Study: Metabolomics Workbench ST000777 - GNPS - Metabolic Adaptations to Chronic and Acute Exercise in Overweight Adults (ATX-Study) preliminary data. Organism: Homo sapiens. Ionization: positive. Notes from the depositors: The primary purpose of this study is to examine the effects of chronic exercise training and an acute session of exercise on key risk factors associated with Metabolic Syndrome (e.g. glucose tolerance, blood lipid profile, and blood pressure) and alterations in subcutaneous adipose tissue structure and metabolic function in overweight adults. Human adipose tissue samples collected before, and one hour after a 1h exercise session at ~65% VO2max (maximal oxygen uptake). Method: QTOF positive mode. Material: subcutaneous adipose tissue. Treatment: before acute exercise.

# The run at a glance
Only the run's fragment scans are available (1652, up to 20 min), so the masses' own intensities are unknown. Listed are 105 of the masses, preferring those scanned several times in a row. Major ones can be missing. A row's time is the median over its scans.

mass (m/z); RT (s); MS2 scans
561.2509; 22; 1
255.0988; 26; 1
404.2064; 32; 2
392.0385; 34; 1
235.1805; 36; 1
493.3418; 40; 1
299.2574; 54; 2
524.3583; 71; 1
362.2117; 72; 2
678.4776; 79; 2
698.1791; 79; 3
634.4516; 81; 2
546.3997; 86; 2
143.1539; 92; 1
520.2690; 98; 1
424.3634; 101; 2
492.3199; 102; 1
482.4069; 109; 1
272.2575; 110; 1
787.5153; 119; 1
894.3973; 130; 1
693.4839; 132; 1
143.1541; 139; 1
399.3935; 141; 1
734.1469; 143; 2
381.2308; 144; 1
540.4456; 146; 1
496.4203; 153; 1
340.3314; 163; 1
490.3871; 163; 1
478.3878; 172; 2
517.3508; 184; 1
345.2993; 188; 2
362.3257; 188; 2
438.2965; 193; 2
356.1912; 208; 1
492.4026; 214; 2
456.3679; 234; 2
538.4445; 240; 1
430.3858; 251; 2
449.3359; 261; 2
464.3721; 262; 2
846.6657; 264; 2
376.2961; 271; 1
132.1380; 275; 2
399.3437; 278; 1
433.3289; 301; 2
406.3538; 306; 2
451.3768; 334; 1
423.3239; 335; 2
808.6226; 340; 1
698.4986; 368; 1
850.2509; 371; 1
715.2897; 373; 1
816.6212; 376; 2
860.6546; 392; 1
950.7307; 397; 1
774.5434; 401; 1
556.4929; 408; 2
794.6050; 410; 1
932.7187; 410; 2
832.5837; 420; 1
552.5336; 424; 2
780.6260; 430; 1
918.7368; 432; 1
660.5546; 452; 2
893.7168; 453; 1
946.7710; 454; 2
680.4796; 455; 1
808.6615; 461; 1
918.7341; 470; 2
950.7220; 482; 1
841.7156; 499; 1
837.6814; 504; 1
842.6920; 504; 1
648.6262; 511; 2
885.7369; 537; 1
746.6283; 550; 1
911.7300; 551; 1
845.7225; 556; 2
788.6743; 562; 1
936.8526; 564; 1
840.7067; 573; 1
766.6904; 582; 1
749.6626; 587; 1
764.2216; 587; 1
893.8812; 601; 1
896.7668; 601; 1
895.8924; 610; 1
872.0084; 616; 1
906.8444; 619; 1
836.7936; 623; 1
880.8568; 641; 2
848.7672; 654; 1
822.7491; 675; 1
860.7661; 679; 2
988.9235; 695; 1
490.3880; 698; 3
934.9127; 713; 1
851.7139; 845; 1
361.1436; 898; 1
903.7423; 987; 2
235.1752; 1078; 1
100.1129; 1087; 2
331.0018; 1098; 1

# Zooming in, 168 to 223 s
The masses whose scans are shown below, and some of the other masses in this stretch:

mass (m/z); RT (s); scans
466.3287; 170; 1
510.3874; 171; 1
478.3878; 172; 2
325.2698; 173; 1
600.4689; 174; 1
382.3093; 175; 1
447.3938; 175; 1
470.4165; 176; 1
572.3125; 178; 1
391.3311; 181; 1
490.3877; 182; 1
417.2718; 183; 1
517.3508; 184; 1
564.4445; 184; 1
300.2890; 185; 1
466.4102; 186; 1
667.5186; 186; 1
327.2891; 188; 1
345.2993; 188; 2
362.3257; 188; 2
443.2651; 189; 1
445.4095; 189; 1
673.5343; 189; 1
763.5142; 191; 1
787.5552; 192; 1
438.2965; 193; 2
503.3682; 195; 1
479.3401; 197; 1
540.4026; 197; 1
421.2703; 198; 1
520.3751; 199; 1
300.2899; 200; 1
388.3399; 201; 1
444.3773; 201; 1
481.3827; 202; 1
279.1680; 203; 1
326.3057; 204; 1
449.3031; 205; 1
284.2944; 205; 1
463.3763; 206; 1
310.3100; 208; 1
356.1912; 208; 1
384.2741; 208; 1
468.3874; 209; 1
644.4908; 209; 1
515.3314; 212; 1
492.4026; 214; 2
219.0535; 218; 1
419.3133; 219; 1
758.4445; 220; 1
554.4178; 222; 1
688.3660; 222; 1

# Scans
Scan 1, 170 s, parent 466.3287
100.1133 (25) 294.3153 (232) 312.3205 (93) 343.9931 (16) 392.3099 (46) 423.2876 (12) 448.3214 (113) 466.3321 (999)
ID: Likely formula C23H48NO6P ([M+H]+, ion C23H49NO6P+). Class: Glycerophospholipids.
Fragment ions:
466.3321 precursor
448.3214 C23H47NO5P+ loss of H2O
423.2876 C21H44O6P+ loss of C2H5N
294.3153 C20H40N+

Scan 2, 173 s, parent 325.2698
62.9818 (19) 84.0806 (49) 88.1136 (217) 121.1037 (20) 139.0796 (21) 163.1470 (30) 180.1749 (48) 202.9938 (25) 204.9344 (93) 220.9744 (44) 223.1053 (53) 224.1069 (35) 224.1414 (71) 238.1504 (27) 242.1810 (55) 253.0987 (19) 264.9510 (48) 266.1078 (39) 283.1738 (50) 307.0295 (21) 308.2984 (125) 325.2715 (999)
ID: Small ions: 84.0806 C5H10N+. Possible markers: 84.0806 (lysine or pipecolate immonium).

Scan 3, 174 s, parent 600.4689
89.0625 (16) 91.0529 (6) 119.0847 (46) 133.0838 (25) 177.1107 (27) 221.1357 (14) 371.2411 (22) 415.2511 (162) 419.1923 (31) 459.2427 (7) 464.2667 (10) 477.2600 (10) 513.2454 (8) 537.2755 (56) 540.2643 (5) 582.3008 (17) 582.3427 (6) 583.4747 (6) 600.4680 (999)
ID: Tentatively Polidocanol, CCCCCCCCCCCCOCCOCCOCCOCCOCCOCCOCCOCCOCCO or a related isomer (C30H62O10, [M+NH4]+). Class: Organooxygen compounds.
Fragment ions:
600.4680 precursor
415.2511 C18H39O10+
119.0847 C9H11+

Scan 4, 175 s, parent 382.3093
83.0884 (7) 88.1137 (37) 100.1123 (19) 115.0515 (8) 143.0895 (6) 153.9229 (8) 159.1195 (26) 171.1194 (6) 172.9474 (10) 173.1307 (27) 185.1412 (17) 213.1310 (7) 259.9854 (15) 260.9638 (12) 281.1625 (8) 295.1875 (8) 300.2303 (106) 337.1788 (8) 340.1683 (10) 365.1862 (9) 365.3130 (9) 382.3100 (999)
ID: Best ion formula, uncertain: C26H40NO+.

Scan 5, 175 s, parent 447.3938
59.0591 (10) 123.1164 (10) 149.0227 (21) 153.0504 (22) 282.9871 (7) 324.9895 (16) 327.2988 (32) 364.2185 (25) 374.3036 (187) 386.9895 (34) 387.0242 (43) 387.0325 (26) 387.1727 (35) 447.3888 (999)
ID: Small ions: 123.1164 C9H15+. Candidate ion formulas, none certain: C28H51N2O2+, score 0.15.

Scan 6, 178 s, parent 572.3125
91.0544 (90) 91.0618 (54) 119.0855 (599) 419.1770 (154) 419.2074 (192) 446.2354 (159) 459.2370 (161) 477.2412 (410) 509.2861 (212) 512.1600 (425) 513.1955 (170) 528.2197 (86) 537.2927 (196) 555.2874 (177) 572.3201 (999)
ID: Neutral losses: NH3 to 555.2874. Small ions: 119.0855 C9H11+, 91.0544 C7H7+.

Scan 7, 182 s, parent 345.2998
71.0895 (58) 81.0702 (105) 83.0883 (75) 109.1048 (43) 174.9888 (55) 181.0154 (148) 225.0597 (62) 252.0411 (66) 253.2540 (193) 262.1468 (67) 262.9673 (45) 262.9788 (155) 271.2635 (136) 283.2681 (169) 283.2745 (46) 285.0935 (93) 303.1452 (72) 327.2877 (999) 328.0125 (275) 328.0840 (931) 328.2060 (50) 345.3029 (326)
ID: Best ion formula, uncertain: C20H41O4+. A better scan would help confirm this.

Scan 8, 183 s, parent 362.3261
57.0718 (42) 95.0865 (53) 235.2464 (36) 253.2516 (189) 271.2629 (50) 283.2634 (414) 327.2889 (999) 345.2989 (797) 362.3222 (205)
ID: Likely the lipid MG 17:0 (C20H40O4, [M+NH4]+).
Fragment ions:
362.3222 precursor
345.2989 C20H41O4+ loss of NH3
327.2889 C20H39O3+ loss of H2O + NH3
283.2634 C18H35O2+
271.2629 C17H35O2+ loss of C3H9NO2
253.2516 C17H33O+

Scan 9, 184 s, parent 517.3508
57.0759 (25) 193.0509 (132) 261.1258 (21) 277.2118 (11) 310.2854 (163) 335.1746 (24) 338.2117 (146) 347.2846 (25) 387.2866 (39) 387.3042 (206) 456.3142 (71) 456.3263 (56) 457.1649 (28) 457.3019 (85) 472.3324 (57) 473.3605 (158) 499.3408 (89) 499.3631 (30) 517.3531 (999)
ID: Neutral losses: H2O to 499.3408, CO2 to 473.3605, CH3NO to 472.3324.

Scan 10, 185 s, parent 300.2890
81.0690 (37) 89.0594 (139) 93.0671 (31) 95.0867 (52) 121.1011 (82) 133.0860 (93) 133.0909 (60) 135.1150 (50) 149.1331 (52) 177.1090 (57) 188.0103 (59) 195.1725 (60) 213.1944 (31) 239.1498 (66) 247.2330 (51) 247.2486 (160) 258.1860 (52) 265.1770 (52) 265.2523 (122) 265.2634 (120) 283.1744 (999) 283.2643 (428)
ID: The ion is C18H38NO2+.

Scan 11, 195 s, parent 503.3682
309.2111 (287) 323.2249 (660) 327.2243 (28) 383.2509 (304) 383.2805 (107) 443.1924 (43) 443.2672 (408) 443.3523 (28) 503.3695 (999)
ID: Best ion formula, uncertain: C29H52NaO5+. This ion alone may not settle the call. Some main peaks are unassigned, so the spectrum may be mixed.

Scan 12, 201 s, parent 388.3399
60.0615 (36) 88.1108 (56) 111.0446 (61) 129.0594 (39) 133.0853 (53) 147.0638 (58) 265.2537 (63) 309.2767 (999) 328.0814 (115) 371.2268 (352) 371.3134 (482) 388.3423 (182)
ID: Tentatively 2-(2-hydroxyethoxy)ethyl (Z)-octadec-9-enoate, CCCCCCCCC=CCCCCCCCC(=O)OCCOCCO or a related isomer (C22H42O4, [M+NH4]+). Class: Fatty Acyls.
Fragment ions:
388.3423 precursor
371.3134 C22H43O4+ loss of NH3
309.2767 C20H37O2+
111.0446 C6H7O2+

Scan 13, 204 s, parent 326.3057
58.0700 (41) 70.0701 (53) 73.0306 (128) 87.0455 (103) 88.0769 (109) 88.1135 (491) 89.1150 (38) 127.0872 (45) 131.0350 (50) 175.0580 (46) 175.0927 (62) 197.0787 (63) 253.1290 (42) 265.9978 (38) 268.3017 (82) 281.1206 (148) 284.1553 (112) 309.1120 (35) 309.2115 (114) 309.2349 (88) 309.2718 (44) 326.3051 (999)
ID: Unassigned.

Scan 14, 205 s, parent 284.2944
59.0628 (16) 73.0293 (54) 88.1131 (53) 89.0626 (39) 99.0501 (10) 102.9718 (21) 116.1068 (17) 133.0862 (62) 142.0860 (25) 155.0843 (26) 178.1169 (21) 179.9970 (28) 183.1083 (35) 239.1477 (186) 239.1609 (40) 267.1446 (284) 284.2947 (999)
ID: Best ion formula, uncertain: C18H38NO+.

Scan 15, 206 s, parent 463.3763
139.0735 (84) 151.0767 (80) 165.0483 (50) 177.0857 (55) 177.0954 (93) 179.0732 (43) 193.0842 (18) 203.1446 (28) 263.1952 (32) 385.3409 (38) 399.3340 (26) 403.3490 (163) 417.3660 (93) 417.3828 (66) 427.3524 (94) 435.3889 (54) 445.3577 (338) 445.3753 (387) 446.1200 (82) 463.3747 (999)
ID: The ion is C29H51O4+. A better scan would help confirm this.

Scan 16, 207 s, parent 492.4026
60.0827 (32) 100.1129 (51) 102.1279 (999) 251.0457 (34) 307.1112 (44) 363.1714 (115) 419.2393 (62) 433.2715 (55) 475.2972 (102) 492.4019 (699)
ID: Small ions: 102.1279 C6H16N+, 100.1129 C6H14N+. Candidate ion formulas, none certain: C30H54NO4+, score 0.29.

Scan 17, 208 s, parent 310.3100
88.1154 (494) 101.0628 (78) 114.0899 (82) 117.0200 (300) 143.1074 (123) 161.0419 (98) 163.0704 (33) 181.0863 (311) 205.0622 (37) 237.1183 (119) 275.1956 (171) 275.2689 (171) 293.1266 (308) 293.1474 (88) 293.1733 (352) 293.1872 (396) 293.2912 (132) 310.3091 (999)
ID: Best ion formula, uncertain: C20H40NO+. The call may need more than this one scan.

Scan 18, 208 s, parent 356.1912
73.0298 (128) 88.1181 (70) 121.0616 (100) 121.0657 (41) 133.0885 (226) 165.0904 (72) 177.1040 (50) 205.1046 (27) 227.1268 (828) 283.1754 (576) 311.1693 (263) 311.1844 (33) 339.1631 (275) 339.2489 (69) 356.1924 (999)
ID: Neutral losses: CH3NO to 311.1693. Candidate ion formulas, none certain: C14H30NO9+, score 0.67. The first would be C14H26O9 as [M+NH4]+. If C14H30NO9+: assigned ions: 339.1631 C14H27O9+, 311.1693 C13H27O8+, 283.1754 C12H27O7+, 227.1268 C12H19O4+, 165.0904 C10H13O2+, 121.0657 C8H9O+.

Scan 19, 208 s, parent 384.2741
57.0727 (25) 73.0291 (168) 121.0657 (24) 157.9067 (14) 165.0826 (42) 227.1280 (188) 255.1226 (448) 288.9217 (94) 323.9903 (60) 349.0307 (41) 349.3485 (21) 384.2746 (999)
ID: Candidate ion formulas, none certain: C21H38NO5+, score 0.54. The first would be C21H37NO5 as [M+H]+. If C21H38NO5+: assigned product ions: 255.1226 C13H19O5+, 227.1280 C12H19O4+, 121.0657 C8H9O+, 73.0291 C3H5O2+.

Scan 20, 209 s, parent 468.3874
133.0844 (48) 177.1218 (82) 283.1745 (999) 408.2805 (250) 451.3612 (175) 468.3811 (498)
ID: Tentatively Hexaethylene glycol monododecyl ether, CCCCCCCCCCCCOCCOCCOCCOCCOCCOCCO or a related isomer (C24H50O7, [M+NH4]+). Class: Organooxygen compounds.
Fragment ions:
451.3612 C24H51O7+ loss of NH3
283.1745 C12H27O7+

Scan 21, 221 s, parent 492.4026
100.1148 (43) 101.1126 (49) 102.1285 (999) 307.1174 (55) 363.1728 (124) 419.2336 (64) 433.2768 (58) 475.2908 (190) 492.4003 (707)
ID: Small ions: 102.1285 C6H16N+. Candidate ion formulas, none certain: C30H54NO4+, score 0.12.

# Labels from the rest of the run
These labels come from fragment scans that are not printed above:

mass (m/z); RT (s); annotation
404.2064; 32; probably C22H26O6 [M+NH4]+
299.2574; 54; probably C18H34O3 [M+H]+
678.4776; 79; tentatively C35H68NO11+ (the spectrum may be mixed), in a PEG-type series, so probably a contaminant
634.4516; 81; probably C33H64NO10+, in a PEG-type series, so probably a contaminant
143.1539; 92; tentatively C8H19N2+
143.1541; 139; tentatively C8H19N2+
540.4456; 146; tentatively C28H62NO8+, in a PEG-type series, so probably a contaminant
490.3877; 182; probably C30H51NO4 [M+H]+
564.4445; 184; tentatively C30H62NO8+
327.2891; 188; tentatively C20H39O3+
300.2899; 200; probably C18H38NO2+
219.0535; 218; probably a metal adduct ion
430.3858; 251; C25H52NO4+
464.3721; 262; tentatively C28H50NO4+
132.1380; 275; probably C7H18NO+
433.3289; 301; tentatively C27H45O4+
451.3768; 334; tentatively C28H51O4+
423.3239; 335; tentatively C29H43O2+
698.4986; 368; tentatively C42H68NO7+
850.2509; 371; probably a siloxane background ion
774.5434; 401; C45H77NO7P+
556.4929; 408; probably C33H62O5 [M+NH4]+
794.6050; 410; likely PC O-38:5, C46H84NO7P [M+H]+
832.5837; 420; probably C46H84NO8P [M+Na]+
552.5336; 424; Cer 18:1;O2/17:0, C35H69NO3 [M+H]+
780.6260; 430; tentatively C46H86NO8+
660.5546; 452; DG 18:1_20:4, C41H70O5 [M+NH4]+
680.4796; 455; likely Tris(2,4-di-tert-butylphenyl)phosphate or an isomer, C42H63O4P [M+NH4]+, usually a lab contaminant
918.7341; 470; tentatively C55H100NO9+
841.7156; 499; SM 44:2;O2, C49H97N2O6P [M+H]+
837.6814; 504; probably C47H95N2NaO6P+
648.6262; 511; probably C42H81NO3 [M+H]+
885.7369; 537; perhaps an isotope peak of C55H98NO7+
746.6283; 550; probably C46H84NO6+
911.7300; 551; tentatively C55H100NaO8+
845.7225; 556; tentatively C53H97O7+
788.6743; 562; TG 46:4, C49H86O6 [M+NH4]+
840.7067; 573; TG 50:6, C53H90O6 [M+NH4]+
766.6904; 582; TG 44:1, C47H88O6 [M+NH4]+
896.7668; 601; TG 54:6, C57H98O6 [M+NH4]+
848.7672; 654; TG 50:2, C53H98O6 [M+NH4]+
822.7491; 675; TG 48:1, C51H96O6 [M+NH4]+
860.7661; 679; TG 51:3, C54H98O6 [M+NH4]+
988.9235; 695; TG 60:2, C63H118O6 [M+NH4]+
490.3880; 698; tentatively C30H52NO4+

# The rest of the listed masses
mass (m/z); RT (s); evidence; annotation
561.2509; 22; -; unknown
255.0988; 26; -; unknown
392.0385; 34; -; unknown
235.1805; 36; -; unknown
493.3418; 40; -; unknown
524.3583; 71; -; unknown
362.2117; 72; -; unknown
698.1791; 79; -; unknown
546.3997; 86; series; likely a PEG-type polymer or detergent, one of a series 44.026 Da apart in neutral mass
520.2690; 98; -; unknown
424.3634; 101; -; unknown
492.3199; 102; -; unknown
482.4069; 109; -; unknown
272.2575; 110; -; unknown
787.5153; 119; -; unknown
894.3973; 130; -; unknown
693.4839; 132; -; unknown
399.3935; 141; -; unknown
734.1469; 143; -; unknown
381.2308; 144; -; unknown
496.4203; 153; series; likely a PEG-type polymer or detergent, one of a series 44.026 Da apart in neutral mass
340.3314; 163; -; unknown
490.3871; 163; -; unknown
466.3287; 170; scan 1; probably C23H48NO6P [M+H]+
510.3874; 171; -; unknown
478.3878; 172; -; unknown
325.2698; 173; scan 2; unknown
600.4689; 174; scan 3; tentatively Polidocanol or an isomer, C30H62O10 [M+NH4]+, usually a lab contaminant
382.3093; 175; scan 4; tentatively C26H40NO+
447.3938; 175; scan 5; unknown
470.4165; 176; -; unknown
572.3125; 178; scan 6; unknown
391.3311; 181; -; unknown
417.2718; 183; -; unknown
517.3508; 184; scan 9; unknown
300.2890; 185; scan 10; probably C18H38NO2+
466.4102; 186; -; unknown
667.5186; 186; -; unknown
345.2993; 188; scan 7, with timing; probably [M+H]+ of the molecule that gives 362.3257 (likely MG 17:0)
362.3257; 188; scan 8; likely MG 17:0, C20H40O4 [M+NH4]+
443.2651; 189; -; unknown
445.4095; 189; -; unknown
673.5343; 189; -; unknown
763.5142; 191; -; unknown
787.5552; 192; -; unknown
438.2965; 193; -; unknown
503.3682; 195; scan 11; tentatively C29H52NaO5+ (the spectrum may be mixed)
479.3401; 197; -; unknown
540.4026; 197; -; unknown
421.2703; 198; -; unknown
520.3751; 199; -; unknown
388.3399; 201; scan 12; tentatively 2-(2-hydroxyethoxy)ethyl (Z)-octadec-9-enoate or an isomer, C22H42O4 [M+NH4]+, usually a lab contaminant
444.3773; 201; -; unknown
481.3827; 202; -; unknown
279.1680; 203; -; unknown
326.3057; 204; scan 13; unknown
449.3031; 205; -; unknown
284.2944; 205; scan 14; tentatively C18H38NO+
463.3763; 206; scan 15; probably C29H51O4+
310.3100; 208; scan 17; tentatively C20H40NO+
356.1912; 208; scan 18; unknown
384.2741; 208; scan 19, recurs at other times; unknown (perhaps background, or a peak's tail)
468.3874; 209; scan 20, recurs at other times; tentatively Hexaethylene glycol monododecyl ether or an isomer, C24H50O7 [M+NH4]+, usually a lab contaminant (perhaps background, or a peak's tail)
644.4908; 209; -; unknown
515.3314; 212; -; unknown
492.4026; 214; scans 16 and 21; unknown
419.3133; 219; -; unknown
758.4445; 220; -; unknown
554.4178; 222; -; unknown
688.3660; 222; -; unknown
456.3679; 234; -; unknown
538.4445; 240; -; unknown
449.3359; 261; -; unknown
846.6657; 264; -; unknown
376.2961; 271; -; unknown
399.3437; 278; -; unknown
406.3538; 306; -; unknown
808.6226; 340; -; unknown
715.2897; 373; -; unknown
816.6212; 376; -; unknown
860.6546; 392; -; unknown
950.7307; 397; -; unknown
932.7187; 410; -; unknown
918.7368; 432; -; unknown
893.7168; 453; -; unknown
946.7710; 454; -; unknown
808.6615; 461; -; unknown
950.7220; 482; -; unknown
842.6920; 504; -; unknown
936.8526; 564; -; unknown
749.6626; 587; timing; probably [M+H]+ of the molecule that gives 766.6904 (TG 44:1)
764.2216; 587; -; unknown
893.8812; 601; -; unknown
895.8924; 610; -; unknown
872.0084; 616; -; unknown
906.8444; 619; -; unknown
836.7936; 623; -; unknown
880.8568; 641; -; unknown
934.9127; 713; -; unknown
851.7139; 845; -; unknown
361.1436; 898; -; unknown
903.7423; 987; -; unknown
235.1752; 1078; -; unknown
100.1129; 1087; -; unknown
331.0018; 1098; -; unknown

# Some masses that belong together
- At 188 s, 2 masses probably come from one molecule, likely MG 17:0 (C20H40O4): 362.3257 [M+NH4]+ and 345.2993 [M+H]+.
- At 582 s, 2 masses probably come from one molecule, TG 44:1 (C47H88O6): 766.6904 [M+NH4]+ and 749.6626 [M+H]+.